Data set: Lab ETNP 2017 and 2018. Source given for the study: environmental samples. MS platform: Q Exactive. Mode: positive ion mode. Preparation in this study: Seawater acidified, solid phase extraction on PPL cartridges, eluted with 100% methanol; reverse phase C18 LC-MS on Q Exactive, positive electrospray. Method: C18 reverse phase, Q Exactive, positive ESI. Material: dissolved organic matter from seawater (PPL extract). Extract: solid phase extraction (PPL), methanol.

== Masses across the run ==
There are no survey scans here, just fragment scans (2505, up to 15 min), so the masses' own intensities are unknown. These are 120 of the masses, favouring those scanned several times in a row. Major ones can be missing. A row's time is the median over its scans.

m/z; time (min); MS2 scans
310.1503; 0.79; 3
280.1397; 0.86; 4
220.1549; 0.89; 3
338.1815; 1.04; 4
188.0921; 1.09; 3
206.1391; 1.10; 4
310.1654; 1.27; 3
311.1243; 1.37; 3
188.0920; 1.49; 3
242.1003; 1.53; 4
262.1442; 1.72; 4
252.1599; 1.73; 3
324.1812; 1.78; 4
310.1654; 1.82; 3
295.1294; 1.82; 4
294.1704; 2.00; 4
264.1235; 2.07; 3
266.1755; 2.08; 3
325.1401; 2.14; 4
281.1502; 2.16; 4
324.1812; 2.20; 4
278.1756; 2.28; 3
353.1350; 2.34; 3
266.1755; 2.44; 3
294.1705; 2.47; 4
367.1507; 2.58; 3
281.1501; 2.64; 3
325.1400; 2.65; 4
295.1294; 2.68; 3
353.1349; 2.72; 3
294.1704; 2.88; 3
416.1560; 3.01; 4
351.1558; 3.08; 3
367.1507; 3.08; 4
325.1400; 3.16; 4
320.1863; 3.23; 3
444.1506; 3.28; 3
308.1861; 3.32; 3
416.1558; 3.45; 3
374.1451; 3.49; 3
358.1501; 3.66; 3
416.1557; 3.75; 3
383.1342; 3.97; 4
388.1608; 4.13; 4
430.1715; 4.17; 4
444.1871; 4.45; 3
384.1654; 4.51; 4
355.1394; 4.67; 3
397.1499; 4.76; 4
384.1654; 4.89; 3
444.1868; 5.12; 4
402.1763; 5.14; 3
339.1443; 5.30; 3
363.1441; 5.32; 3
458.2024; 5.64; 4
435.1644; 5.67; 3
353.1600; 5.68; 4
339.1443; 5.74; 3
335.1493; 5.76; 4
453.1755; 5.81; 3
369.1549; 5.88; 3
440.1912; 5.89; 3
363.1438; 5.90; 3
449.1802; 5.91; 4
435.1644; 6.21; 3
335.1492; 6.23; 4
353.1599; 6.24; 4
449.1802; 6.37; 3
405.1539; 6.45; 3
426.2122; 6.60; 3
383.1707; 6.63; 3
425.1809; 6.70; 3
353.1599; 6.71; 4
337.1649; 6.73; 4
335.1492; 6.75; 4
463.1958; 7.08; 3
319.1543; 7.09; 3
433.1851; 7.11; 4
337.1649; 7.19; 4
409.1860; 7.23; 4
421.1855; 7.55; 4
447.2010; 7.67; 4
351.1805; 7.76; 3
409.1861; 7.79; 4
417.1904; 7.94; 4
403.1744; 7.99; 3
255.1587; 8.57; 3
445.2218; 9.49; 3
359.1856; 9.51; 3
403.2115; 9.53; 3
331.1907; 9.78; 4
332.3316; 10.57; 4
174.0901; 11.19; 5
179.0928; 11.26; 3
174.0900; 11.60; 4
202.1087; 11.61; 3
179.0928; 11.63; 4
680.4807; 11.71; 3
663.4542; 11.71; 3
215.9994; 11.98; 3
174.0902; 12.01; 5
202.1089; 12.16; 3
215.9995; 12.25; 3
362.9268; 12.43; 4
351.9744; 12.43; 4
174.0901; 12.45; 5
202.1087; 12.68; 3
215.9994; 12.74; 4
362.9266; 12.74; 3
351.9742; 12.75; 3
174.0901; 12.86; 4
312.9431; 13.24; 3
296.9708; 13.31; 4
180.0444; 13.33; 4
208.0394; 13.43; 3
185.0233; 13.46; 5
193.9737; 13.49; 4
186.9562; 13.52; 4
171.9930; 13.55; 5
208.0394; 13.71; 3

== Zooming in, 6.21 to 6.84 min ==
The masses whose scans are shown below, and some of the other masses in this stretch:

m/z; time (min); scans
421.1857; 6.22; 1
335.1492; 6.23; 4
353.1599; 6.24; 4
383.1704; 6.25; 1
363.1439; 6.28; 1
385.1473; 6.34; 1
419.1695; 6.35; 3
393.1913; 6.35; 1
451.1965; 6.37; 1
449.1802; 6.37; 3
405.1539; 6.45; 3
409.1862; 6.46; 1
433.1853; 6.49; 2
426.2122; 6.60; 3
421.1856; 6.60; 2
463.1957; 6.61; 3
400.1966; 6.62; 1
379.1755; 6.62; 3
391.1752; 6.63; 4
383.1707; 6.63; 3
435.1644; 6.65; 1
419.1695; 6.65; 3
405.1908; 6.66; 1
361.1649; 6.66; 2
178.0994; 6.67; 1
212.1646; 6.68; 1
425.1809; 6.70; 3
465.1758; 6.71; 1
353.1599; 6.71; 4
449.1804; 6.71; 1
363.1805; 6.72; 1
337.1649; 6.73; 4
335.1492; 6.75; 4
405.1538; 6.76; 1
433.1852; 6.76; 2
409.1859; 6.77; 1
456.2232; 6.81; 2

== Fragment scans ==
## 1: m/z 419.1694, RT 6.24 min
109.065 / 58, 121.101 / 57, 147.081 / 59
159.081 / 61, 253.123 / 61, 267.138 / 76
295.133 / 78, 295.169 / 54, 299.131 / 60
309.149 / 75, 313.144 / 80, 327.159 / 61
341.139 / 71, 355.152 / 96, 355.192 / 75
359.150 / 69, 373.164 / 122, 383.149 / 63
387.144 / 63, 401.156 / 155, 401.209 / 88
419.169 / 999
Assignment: Ion formula probably C22H27O8+. A better scan would help confirm this.
Peaks:
- 109.065: C7H9O+
- 121.101: C9H13+
- 147.081: C10H11O+
- 159.081: C11H11O+
- 253.123: C17H17O2+
- 267.138: C18H19O2+
- 295.133: C19H19O3+
- 295.169: C20H23O2+
- 309.149: C20H21O3+
- 313.144: C19H21O4+
- 327.159: C20H23O4+
- 341.139: C20H21O5+
- 359.150: C20H23O6+
- 373.164: C21H25O6+
- 383.149: C22H23O6+
- 387.144: C21H23O7+
- 419.169: precursor

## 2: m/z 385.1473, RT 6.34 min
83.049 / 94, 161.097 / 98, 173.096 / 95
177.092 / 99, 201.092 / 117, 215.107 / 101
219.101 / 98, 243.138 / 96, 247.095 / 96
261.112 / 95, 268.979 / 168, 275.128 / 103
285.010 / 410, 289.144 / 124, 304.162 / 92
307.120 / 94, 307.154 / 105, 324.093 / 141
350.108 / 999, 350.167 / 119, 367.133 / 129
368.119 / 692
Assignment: Likely calcium adduct ion: CaC18H30O4Cl+.

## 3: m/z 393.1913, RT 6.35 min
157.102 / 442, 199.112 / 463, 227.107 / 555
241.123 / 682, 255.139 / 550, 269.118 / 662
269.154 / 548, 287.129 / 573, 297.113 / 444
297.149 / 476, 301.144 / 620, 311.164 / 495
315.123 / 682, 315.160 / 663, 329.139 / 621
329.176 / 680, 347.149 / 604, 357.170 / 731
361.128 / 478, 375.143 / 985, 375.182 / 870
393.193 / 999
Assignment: Ion formula probably C21H29O7+.
Peaks:
- 157.102: C12H13+
- 199.112: C14H15O+
- 227.107: C15H15O2+
- 241.123: C16H17O2+
- 255.139: C17H19O2+
- 269.154: C18H21O2+
- 287.129: C17H19O4+
- 297.113: C18H17O4+
- 297.149: C19H21O3+
- 301.144: C18H21O4+
- 311.164: C20H23O3+
- 315.123: C18H19O5+
- 315.160: C19H23O4+
- 329.139: C19H21O5+
- 329.176: C20H25O4+
- 347.149: C19H23O6+
- 357.170: C21H25O5+
- 375.182: C21H27O6+
- 393.193: precursor

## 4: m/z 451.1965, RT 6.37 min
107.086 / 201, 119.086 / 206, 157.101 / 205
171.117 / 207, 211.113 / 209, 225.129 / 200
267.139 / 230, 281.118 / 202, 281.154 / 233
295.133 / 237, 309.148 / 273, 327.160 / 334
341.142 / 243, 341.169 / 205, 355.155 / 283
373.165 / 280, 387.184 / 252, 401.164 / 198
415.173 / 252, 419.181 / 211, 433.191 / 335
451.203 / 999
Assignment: Ion formula probably C23H31O9+.
Peaks:
- 107.086: C8H11+
- 119.086: C9H11+
- 157.101: C12H13+
- 171.117: C13H15+
- 211.113: C15H15O+
- 267.139: C18H19O2+
- 281.154: C19H21O2+
- 309.148: C20H21O3+
- 327.160: C20H23O4+
- 355.155: C21H23O5+
- 373.165: C21H25O6+

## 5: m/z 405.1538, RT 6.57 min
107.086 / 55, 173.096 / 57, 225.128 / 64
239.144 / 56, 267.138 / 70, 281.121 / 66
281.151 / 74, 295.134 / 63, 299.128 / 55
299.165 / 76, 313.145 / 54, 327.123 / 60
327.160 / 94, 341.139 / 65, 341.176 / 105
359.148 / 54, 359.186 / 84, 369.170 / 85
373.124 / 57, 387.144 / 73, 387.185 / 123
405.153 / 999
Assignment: Composition C21H25O8+; not identified further. May be an in-source fragment.
Peaks:
- 107.086: C8H11+
- 173.096: C12H13O+
- 225.128: C16H17O+
- 239.144: C17H19O+
- 267.138: C18H19O2+
- 295.134: C19H19O3+
- 299.128: C18H19O4+
- 299.165: C19H23O3+
- 313.145: C19H21O4+
- 327.123: C19H19O5+
- 327.160: C20H23O4+
- 341.139: C20H21O5+
- 359.148: C20H23O6+
- 387.144: C21H23O7+
- 405.153: precursor

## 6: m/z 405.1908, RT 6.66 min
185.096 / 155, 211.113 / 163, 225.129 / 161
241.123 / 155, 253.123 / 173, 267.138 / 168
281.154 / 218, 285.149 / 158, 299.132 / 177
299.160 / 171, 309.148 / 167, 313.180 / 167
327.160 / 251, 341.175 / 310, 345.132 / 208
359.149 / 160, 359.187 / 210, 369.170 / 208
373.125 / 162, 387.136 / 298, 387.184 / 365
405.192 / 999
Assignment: C22H29O7+; most likely C22H28O7 as [M+H]+. No structure assigned.
Peaks:
- 185.096: C13H13O+
- 211.113: C15H15O+
- 225.129: C16H17O+
- 241.123: C16H17O2+
- 253.123: C17H17O2+
- 267.138: C18H19O2+
- 281.154: C19H21O2+
- 285.149: C18H21O3+
- 309.148: C20H21O3+
- 313.180: C20H25O3+
- 327.160: C20H23O4+
- 341.175: C21H25O4+
- 345.132: C19H21O6+
- 359.149: C20H23O6+
- 359.187: C21H27O5+
- 369.170: C22H25O5+
- 405.192: precursor

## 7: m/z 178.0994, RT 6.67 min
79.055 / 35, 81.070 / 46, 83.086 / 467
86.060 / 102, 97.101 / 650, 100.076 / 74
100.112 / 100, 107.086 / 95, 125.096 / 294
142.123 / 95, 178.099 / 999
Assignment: Tentatively 8-chlorooctanamide, NC(=O)CCCCCCCCl (C8H16ClNO, [M+H]+). Class: Fatty Acyls.
Possible structures for C8H16ClNO [M+H]+ (probability):
- 8-chlorooctanamide, NC(=O)CCCCCCCCl: 64%
- other: 36%
Peaks:
- 79.055: C6H7+
- 81.070: C6H9+
- 83.086: C6H11+
- 86.060: C4H8NO+
- 97.101: C7H13+
- 100.076: C5H10NO+
- 100.112: C6H14N+
- 142.123: C8H16NO+
- 178.099: precursor

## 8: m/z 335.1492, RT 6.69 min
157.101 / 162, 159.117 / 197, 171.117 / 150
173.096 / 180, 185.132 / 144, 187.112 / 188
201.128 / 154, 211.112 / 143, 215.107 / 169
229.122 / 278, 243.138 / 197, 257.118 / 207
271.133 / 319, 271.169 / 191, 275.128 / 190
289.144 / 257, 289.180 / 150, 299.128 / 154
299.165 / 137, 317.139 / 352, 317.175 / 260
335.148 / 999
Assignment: Composition C18H23O6+; not identified further.
Peaks:
- 157.101: C12H13+
- 159.117: C12H15+
- 171.117: C13H15+
- 173.096: C12H13O+
- 185.132: C14H17+
- 187.112: C13H15O+
- 201.128: C14H17O+
- 211.112: C15H15O+
- 215.107: C14H15O2+
- 229.122: C15H17O2+
- 243.138: C16H19O2+
- 257.118: C16H17O3+
- 271.133: C17H19O3+
- 275.128: C16H19O4+
- 289.144: C17H21O4+
- 299.128: C18H19O4+
- 317.139: C18H21O5+
- 335.148: precursor

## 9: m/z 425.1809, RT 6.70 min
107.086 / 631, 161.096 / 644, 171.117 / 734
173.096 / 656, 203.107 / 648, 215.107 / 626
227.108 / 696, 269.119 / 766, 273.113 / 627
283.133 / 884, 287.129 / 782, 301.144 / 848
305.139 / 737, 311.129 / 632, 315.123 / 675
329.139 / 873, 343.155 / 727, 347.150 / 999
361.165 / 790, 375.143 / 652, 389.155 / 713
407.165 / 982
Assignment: Composition C21H29O9+; not identified further.
Peaks:
- 107.086: C8H11+
- 161.096: C11H13O+
- 171.117: C13H15+
- 173.096: C12H13O+
- 203.107: C13H15O2+
- 215.107: C14H15O2+
- 227.108: C15H15O2+
- 273.113: C16H17O4+
- 283.133: C18H19O3+
- 287.129: C17H19O4+
- 301.144: C18H21O4+
- 305.139: C17H21O5+
- 311.129: C19H19O4+
- 315.123: C18H19O5+
- 329.139: C19H21O5+
- 343.155: C20H23O5+
- 347.150: C19H23O6+
- 361.165: C20H25O6+

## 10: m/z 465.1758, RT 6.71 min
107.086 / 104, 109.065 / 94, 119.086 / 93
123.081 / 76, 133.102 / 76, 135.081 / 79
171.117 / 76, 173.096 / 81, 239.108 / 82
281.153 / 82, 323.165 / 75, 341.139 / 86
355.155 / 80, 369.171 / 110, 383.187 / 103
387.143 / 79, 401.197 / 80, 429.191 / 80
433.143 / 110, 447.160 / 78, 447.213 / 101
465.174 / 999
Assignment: Ion formula probably C23H29O10+.
Peaks:
- 107.086: C8H11+
- 109.065: C7H9O+
- 119.086: C9H11+
- 123.081: C8H11O+
- 133.102: C10H13+
- 135.081: C9H11O+
- 171.117: C13H15+
- 173.096: C12H13O+
- 239.108: C16H15O2+
- 281.153: C19H21O2+
- 323.165: C21H23O3+
- 341.139: C20H21O5+
- 355.155: C21H23O5+
- 369.171: C22H25O5+
- 387.143: C21H23O7+
- 465.174: precursor

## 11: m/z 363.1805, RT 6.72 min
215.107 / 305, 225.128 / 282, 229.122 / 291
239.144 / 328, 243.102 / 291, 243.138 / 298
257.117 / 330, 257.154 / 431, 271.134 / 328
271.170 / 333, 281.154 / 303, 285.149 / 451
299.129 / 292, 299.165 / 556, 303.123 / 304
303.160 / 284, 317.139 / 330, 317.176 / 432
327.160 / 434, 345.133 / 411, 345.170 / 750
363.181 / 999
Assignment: Composition C20H27O6+; not identified further.
Peaks:
- 215.107: C14H15O2+
- 225.128: C16H17O+
- 229.122: C15H17O2+
- 239.144: C17H19O+
- 243.102: C15H15O3+
- 243.138: C16H19O2+
- 257.117: C16H17O3+
- 257.154: C17H21O2+
- 271.134: C17H19O3+
- 271.170: C18H23O2+
- 281.154: C19H21O2+
- 285.149: C18H21O3+
- 299.129: C18H19O4+
- 299.165: C19H23O3+
- 303.123: C17H19O5+
- 303.160: C18H23O4+
- 317.139: C18H21O5+
- 317.176: C19H25O4+
- 327.160: C20H23O4+
- 345.170: C20H25O5+
- 363.181: precursor

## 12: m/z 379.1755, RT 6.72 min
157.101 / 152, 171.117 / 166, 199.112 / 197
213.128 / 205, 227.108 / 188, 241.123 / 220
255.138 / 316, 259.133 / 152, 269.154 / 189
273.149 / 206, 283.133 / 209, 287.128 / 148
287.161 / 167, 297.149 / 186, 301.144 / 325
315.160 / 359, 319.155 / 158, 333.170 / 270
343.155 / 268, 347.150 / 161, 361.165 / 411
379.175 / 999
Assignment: Composition C20H27O7+; not identified further.
Peaks:
- 157.101: C12H13+
- 171.117: C13H15+
- 199.112: C14H15O+
- 213.128: C15H17O+
- 227.108: C15H15O2+
- 241.123: C16H17O2+
- 255.138: C17H19O2+
- 259.133: C16H19O3+
- 269.154: C18H21O2+
- 273.149: C17H21O3+
- 283.133: C18H19O3+
- 287.128: C17H19O4+
- 297.149: C19H21O3+
- 301.144: C18H21O4+
- 315.160: C19H23O4+
- 319.155: C18H23O5+
- 333.170: C19H25O5+
- 343.155: C20H23O5+
- 347.150: C19H23O6+
- 361.165: C20H25O6+
- 379.175: precursor

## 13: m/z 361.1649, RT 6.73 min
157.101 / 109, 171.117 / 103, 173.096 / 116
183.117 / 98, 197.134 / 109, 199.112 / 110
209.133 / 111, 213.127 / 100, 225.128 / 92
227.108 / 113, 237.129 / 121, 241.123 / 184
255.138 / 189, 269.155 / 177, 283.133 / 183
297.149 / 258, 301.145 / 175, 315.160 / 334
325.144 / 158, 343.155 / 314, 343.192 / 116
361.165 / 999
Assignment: Composition C20H25O6+; not identified further.
Peaks:
- 157.101: C12H13+
- 171.117: C13H15+
- 173.096: C12H13O+
- 183.117: C14H15+
- 197.134: C15H17+
- 199.112: C14H15O+
- 209.133: C16H17+
- 225.128: C16H17O+
- 227.108: C15H15O2+
- 237.129: C17H17O+
- 241.123: C16H17O2+
- 255.138: C17H19O2+
- 269.155: C18H21O2+
- 283.133: C18H19O3+
- 297.149: C19H21O3+
- 301.145: C18H21O4+
- 315.160: C19H23O4+
- 325.144: C20H21O4+
- 343.155: C20H23O5+
- 361.165: precursor

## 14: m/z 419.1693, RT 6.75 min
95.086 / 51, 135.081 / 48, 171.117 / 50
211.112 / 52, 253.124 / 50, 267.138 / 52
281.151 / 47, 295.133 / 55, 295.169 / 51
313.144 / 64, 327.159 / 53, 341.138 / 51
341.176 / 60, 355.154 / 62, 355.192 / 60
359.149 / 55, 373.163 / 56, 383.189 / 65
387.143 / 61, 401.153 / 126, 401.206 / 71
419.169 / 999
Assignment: Ion formula probably C22H27O8+.
Peaks:
- 95.086: C7H11+
- 135.081: C9H11O+
- 171.117: C13H15+
- 211.112: C15H15O+
- 253.124: C17H17O2+
- 267.138: C18H19O2+
- 295.133: C19H19O3+
- 295.169: C20H23O2+
- 313.144: C19H21O4+
- 327.159: C20H23O4+
- 341.138: C20H21O5+
- 341.176: C21H25O4+
- 355.154: C21H23O5+
- 359.149: C20H23O6+
- 387.143: C21H23O7+
- 419.169: precursor

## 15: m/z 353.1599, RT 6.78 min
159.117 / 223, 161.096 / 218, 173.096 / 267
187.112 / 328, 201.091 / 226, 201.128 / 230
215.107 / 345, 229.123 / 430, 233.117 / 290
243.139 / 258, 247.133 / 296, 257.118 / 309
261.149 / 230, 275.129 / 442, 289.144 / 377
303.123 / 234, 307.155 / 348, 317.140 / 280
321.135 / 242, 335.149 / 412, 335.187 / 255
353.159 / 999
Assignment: C18H25O7+; most likely C18H24O7 as [M+H]+. No structure assigned.
Peaks:
- 159.117: C12H15+
- 161.096: C11H13O+
- 173.096: C12H13O+
- 187.112: C13H15O+
- 201.091: C13H13O2+
- 201.128: C14H17O+
- 215.107: C14H15O2+
- 229.123: C15H17O2+
- 233.117: C14H17O3+
- 243.139: C16H19O2+
- 247.133: C15H19O3+
- 257.118: C16H17O3+
- 261.149: C16H21O3+
- 275.129: C16H19O4+
- 289.144: C17H21O4+
- 303.123: C17H19O5+
- 307.155: C17H23O5+
- 317.140: C18H21O5+
- 321.135: C17H21O6+
- 335.149: C18H23O6+
- 353.159: precursor

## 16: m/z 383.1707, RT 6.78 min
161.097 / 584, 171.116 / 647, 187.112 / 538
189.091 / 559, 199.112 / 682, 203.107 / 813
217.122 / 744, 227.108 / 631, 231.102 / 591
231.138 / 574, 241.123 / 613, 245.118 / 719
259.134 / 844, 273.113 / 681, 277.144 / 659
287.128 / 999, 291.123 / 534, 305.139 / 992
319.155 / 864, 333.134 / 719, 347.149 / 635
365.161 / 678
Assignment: C19H27O8+; most likely C19H26O8 as [M+H]+. No structure assigned.
Peaks:
- 161.097: C11H13O+
- 171.116: C13H15+
- 187.112: C13H15O+
- 189.091: C12H13O2+
- 199.112: C14H15O+
- 203.107: C13H15O2+
- 217.122: C14H17O2+
- 231.102: C14H15O3+
- 231.138: C15H19O2+
- 241.123: C16H17O2+
- 245.118: C15H17O3+
- 259.134: C16H19O3+
- 273.113: C16H17O4+
- 277.144: C16H21O4+
- 287.128: C17H19O4+
- 291.123: C16H19O5+
- 305.139: C17H21O5+
- 319.155: C18H23O5+
- 333.134: C18H21O6+
- 347.149: C19H23O6+
- 365.161: C19H25O7+

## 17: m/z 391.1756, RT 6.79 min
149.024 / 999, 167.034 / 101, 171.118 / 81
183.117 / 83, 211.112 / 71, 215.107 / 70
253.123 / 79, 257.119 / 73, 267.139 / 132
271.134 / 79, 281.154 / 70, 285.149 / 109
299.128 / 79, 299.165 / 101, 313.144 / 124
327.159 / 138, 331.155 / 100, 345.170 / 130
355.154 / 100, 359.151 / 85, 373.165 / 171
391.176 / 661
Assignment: Composition C21H27O7+; not identified further.
Peaks:
- 149.024: C8H5O3+
- 167.034: C8H7O4+
- 171.118: C13H15+
- 183.117: C14H15+
- 211.112: C15H15O+
- 215.107: C14H15O2+
- 253.123: C17H17O2+
- 267.139: C18H19O2+
- 271.134: C17H19O3+
- 281.154: C19H21O2+
- 285.149: C18H21O3+
- 299.128: C18H19O4+
- 299.165: C19H23O3+
- 313.144: C19H21O4+
- 327.159: C20H23O4+
- 331.155: C19H23O5+
- 345.170: C20H25O5+
- 355.154: C21H23O5+
- 373.165: C21H25O6+
- 391.176: precursor

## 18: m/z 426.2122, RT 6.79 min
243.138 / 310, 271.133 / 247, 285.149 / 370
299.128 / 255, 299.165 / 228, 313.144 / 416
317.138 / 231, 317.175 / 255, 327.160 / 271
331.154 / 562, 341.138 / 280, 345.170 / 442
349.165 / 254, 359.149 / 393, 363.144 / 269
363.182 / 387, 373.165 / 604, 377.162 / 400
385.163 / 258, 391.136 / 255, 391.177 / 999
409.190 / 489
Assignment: C21H32NO8+; most likely C21H28O8 as [M+NH4]+. No structure assigned.
Peaks:
- 243.138: C16H19O2+
- 285.149: C18H21O3+
- 299.128: C18H19O4+
- 299.165: C19H23O3+
- 313.144: C19H21O4+
- 317.138: C18H21O5+
- 317.175: C19H25O4+
- 327.160: C20H23O4+
- 331.154: C19H23O5+
- 341.138: C20H21O5+
- 345.170: C20H25O5+
- 349.165: C19H25O6+
- 359.149: C20H23O6+
- 363.144: C19H23O7+
- 373.165: C21H25O6+
- 391.177: C21H27O7+

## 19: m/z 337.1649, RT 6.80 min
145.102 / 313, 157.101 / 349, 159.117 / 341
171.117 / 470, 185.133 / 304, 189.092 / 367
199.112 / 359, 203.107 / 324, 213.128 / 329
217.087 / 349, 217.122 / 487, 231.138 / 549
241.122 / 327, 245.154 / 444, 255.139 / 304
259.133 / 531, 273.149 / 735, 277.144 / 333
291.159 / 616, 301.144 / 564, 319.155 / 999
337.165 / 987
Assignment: Composition C18H25O6+; not identified further.
Peaks:
- 145.102: C11H13+
- 157.101: C12H13+
- 159.117: C12H15+
- 171.117: C13H15+
- 185.133: C14H17+
- 189.092: C12H13O2+
- 199.112: C14H15O+
- 203.107: C13H15O2+
- 213.128: C15H17O+
- 217.087: C13H13O3+
- 217.122: C14H17O2+
- 231.138: C15H19O2+
- 241.122: C16H17O2+
- 245.154: C16H21O2+
- 255.139: C17H19O2+
- 259.133: C16H19O3+
- 273.149: C17H21O3+
- 277.144: C16H21O4+
- 291.159: C17H23O4+
- 301.144: C18H21O4+
- 319.155: C18H23O5+
- 337.165: precursor

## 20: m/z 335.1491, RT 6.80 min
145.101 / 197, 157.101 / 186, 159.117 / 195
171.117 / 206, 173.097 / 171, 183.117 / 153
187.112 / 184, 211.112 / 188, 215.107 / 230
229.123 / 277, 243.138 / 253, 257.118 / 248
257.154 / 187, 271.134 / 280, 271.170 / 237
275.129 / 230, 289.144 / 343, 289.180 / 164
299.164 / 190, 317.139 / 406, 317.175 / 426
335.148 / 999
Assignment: Elutes with scan 15, and together they fit one molecule, C18H24O7, as [M+H]+ there and [M+H-H2O]+ here. That would make the ion C18H23O6+.
Peaks:
- 145.101: C11H13+
- 157.101: C12H13+
- 159.117: C12H15+
- 171.117: C13H15+
- 173.097: C12H13O+
- 183.117: C14H15+
- 187.112: C13H15O+
- 211.112: C15H15O+
- 215.107: C14H15O2+
- 229.123: C15H17O2+
- 243.138: C16H19O2+
- 257.118: C16H17O3+
- 257.154: C17H21O2+
- 271.134: C17H19O3+
- 275.129: C16H19O4+
- 289.144: C17H21O4+
- 317.139: C18H21O5+
- 335.148: precursor

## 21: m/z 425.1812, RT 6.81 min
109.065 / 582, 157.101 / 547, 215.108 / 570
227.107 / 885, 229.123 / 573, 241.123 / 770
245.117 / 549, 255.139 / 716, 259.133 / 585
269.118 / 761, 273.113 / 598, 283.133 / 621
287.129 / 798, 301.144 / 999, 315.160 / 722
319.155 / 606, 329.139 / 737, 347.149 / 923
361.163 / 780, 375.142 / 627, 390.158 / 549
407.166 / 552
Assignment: C21H29O9+; most likely C21H28O9 as [M+H]+. No structure assigned.
Peaks:
- 109.065: C7H9O+
- 157.101: C12H13+
- 215.108: C14H15O2+
- 227.107: C15H15O2+
- 229.123: C15H17O2+
- 241.123: C16H17O2+
- 245.117: C15H17O3+
- 255.139: C17H19O2+
- 259.133: C16H19O3+
- 273.113: C16H17O4+
- 283.133: C18H19O3+
- 287.129: C17H19O4+
- 301.144: C18H21O4+
- 315.160: C19H23O4+
- 319.155: C18H23O5+
- 329.139: C19H21O5+
- 347.149: C19H23O6+

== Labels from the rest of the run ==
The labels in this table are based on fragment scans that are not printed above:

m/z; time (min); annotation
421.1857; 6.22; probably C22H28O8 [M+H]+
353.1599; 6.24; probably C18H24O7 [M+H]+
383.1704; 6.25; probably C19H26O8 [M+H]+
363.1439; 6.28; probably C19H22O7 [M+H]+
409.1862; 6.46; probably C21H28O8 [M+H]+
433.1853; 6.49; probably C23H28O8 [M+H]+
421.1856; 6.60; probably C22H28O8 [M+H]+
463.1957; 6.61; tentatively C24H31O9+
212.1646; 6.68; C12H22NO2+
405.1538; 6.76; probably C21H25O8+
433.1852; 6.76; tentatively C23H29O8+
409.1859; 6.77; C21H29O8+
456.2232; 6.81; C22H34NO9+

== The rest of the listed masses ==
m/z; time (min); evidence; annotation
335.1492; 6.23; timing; probably [M+H-H2O]+ of the molecule that gives 353.1599 (C18H24O7)
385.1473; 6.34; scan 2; probably a calcium adduct ion
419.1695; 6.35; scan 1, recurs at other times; tentatively C22H27O8+ (perhaps background, or a peak's tail)
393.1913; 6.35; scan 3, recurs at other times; tentatively C21H29O7+ (perhaps background, or a peak's tail)
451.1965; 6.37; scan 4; tentatively C23H31O9+
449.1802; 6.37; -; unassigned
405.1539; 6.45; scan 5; probably C21H25O8+
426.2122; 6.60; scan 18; probably C21H28O8 [M+NH4]+
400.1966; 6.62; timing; probably [M+NH4]+ of the molecule that gives 383.1707 (C19H26O8)
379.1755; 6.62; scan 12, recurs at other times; C20H27O7+ (perhaps background, or a peak's tail)
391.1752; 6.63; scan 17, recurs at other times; C21H27O7+ (perhaps background, or a peak's tail)
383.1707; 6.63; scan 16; probably C19H26O8 [M+H]+
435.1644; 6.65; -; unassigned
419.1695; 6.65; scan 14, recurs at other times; tentatively C22H27O8+ (perhaps background, or a peak's tail)
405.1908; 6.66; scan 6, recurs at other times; probably C22H28O7 [M+H]+ (perhaps background, or a peak's tail)
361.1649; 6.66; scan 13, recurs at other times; C20H25O6+ (perhaps background, or a peak's tail)
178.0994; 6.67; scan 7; tentatively 8-chlorooctanamide, C8H16ClNO [M+H]+
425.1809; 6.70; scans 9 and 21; probably C21H28O9 [M+H]+
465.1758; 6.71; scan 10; tentatively C23H29O10+
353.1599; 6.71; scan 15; probably C18H24O7 [M+H]+
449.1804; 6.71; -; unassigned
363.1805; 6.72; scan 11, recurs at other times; C20H27O6+ (perhaps background, or a peak's tail)
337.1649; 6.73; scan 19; C18H25O6+
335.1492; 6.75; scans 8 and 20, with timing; probably [M+H-H2O]+ of the molecule that gives 353.1599 (C18H24O7)

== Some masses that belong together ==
- At 6.24 min, 2 masses probably come from one molecule, C18H24O7: 353.1599 [M+H]+ and 335.1492 [M+H-H2O]+.
- At 6.63 min, 2 masses probably come from one molecule, C19H26O8: 383.1707 [M+H]+ and 400.1966 [M+NH4]+.
- At 6.71 min, 2 masses probably come from one molecule, C18H24O7: 353.1599 [M+H]+ and 335.1492 [M+H-H2O]+.